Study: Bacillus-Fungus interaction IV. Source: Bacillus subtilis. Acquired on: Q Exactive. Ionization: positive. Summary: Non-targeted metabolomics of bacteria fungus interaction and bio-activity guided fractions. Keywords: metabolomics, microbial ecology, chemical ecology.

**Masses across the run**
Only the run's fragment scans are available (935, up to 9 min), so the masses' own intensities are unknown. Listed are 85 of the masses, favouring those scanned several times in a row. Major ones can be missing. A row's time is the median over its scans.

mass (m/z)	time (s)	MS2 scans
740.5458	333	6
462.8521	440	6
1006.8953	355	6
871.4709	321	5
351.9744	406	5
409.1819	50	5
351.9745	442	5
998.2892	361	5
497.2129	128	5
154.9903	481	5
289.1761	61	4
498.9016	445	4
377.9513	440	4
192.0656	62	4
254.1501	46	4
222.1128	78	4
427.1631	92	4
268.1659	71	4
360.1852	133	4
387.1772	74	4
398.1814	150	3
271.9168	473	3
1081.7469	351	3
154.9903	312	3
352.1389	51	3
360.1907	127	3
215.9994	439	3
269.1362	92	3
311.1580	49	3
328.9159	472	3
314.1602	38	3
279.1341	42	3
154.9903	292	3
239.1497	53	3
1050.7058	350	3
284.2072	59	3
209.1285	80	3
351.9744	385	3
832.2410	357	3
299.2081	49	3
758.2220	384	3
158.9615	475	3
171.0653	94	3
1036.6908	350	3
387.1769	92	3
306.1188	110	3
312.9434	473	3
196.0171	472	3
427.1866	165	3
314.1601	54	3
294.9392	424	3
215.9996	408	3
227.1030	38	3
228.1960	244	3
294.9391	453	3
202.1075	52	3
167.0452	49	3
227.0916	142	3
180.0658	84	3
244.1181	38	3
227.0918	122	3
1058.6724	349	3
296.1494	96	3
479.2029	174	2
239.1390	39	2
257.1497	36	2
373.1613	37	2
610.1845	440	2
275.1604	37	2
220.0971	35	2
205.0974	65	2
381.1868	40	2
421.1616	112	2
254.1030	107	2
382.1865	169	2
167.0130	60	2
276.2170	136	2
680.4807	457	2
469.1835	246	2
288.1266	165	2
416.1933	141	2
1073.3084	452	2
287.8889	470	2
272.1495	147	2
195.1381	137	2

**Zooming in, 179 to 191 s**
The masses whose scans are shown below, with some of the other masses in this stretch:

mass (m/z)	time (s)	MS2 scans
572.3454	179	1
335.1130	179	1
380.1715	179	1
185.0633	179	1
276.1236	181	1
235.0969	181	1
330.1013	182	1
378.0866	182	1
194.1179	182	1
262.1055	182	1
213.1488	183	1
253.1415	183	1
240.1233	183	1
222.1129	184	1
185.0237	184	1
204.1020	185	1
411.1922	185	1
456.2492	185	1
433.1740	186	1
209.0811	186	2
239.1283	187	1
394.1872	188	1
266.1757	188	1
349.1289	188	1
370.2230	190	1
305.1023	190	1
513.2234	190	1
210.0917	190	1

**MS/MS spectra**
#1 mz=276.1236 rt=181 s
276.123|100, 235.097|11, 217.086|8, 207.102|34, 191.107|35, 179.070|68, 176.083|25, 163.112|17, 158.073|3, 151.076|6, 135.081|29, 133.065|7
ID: Assigned ions: 235.097 C13H15O4+, 207.102 C12H15O3+, 191.107 C12H15O2+, 179.070 C10H11O3+, 163.112 C11H15O+, 135.081 C9H11O+. Composition C15H18NO4+; not identified further.

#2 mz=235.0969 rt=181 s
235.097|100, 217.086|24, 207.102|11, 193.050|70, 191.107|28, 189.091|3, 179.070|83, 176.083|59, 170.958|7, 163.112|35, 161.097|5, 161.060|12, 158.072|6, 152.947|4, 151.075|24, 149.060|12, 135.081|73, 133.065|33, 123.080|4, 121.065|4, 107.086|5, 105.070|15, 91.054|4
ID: Fragments: 193.050 C10H9O4+, 191.107 C12H15O2+, 179.070 C10H11O3+, 163.112 C11H15O+, 135.081 C9H11O+, 133.065 C9H9O+. Composition C13H15O4+; not identified further.

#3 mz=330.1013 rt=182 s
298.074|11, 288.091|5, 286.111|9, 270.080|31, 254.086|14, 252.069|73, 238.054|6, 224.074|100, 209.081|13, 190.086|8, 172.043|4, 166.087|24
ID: Fragments: 252.069 C12H14NO3S+, 224.074 C11H14NO2S+. Ion C14H20NO6S+, likely [M+H]+ of C14H19NO6S; structure open.

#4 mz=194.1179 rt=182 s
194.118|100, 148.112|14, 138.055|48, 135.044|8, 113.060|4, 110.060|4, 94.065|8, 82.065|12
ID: Assigned product ions: 148.112 C10H14N+, 138.055 C7H8NO2+, 82.065 C5H8N+. Composition C11H16NO2+; not identified further. May be an in-source fragment.

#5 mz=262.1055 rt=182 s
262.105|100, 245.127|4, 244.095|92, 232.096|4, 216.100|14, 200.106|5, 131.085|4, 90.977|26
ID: Assigned product ions: 244.095 C12H15NNaO3+, 216.100 C11H15NNaO2+, 200.106 C11H15NNaO+, 131.085 C10H11+. Ion C12H17NNaO4+, likely [M+Na]+ of C12H17NO4; structure open.
Candidates for C12H17NO4 [M+Na]+, with the chance of each:
1-(5-carboxypentyl)pyrraline, O=Cc1ccc(CO)n1CCCCCC(=O)O (5%)
CC(NC(Cc1ccccc1)C(=O)O)C(O)O (5%)
other (90%)

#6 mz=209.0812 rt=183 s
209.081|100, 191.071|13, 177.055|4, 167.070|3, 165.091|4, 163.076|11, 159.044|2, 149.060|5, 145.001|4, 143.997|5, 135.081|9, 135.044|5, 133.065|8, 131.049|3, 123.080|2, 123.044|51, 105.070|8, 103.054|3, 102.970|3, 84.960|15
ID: Peaks explained: 191.071 C11H11O3+, 163.076 C10H11O2+, 123.044 C7H7O2+. Composition C11H13O4+; not identified further.

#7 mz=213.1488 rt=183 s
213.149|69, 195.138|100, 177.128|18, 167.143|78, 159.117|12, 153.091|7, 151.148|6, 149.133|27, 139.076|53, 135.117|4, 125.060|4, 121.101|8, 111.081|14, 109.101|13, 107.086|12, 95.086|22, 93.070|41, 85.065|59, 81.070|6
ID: Peaks explained: 195.138 C12H19O2+, 167.143 C11H19O+, 149.133 C11H17+, 139.076 C8H11O2+, 93.070 C7H9+, 85.065 C5H9O+. Ion C12H21O3+, likely [M+H]+ of C12H20O3; structure open.

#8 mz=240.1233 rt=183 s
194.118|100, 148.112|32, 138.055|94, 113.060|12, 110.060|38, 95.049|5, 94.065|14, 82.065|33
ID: Appears at about the same time as scan 5, and together they fit one molecule, C12H17NO4, as [M+Na]+ there and [M+H]+ here. That would make the ion C12H18NO4+.

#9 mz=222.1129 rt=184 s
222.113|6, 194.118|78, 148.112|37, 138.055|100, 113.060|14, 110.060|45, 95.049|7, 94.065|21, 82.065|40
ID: Fragments: 194.118 C11H16NO2+, 138.055 C7H8NO2+, 110.060 C6H8NO+. Ion C12H16NO3+, likely [M+H]+ of C12H15NO3; structure open.
Candidates for C12H15NO3 [M+H]+, with the chance of each:
CCC(C)C1C(=O)OCc2ccc(C=O)n21 (42%)
Cc1ccc(C=O)n1C1C(=O)OC(C)C1C (in silico) (3%)
other (55%)

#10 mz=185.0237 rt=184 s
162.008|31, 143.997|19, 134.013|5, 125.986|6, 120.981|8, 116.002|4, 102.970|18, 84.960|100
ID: Probably not a sample metabolite as such: calcium adduct ion, CaC5H9N2O3+.

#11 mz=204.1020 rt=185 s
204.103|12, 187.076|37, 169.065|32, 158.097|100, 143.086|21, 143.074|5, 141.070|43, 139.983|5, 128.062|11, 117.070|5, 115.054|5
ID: Assigned ions: 187.076 C12H11O2+, 169.065 C12H9O+, 158.097 C11H12N+, 141.070 C11H9+. Composition C12H14NO2+; not identified further.

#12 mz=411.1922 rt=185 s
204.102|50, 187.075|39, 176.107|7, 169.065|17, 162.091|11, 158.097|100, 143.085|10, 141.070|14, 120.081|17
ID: Peaks explained: 204.102 C12H14NO2+, 158.097 C11H12N+. Ion C23H27N2O5+, likely [M+H]+ of C23H26N2O5; structure open.

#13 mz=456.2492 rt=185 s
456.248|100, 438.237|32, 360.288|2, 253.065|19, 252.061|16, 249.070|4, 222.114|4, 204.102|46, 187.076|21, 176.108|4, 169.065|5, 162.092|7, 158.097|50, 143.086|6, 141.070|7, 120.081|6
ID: Fragments: 204.102 C12H14NO2+, 158.097 C11H12N+. Level 4: C25H33N3O5 | [M+H]+.

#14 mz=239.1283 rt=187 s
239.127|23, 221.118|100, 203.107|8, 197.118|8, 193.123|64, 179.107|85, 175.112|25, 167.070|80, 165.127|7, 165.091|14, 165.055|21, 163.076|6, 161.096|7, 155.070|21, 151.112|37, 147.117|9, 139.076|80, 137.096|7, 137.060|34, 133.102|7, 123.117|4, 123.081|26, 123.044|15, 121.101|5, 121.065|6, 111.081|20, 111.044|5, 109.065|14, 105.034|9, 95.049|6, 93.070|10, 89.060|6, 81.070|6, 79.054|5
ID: Fragment formulas: 221.118 C13H17O3+, 179.107 C11H15O2+. Ion C13H19O4+, likely [M+H]+ of C13H18O4; structure open.

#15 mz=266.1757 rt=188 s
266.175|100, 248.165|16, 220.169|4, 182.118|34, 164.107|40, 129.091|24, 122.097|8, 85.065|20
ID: Peaks explained: 182.118 C10H16NO2+, 164.107 C10H14NO+, 129.091 C7H13O2+. Composition C15H24NO3+; not identified further.

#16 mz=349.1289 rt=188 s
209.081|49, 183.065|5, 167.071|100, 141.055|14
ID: Composition C18H21O7+; not identified further.

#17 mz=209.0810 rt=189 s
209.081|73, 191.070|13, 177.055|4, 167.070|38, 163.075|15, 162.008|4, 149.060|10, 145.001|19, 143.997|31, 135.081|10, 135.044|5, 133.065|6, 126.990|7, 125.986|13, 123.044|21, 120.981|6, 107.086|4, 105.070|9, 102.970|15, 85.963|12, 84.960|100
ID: Neutral losses: H2O to 191.070, C2H2O to 167.070, CH2O2 to 163.075, C2H2O3 to 135.081. Fragment formulas: 167.070 C9H11O3+, 123.044 C7H7O2+. Composition C11H13O4+; not identified further.

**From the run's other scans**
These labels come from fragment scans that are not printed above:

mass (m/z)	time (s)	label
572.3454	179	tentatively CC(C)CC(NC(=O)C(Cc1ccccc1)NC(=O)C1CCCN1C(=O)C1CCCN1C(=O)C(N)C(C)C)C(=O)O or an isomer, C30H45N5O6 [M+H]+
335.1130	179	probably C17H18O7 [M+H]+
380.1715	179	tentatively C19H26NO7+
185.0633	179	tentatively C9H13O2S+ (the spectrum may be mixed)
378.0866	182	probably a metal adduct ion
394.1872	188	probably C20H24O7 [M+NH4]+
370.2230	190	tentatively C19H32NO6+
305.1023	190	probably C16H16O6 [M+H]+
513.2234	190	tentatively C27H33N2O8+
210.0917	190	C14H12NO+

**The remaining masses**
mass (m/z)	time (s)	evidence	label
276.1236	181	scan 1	C15H18NO4+
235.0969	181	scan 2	C13H15O4+
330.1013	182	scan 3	probably C14H19NO6S [M+H]+
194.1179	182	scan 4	C11H16NO2+
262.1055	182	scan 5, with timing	probably [M+Na]+ of the molecule that gives 240.1233 (C12H17NO4)
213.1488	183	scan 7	probably C12H20O3 [M+H]+
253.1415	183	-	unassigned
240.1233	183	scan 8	probably C12H17NO4 [M+H]+
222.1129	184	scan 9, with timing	probably [M+H-H2O]+ of the molecule that gives 240.1233 (C12H17NO4)
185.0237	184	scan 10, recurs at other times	probably a calcium adduct ion (perhaps background, or a peak's tail)
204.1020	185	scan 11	C12H14NO2+
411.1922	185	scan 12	probably C23H26N2O5 [M+H]+
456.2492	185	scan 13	probably C25H33N3O5 [M+H]+
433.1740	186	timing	probably [M+Na]+ of the molecule that gives 411.1922 (C23H26N2O5)
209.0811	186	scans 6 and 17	C11H13O4+
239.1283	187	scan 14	probably C13H18O4 [M+H]+
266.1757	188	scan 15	C15H24NO3+
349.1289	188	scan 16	C18H21O7+

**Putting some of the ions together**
- At 183 s, 3 masses probably come from one molecule, C12H17NO4: 240.1233 [M+H]+, 262.1055 [M+Na]+ and 222.1129 [M+H-H2O]+.
- At 185 s, 2 masses probably come from one molecule, C23H26N2O5: 411.1922 [M+H]+ and 433.1740 [M+Na]+.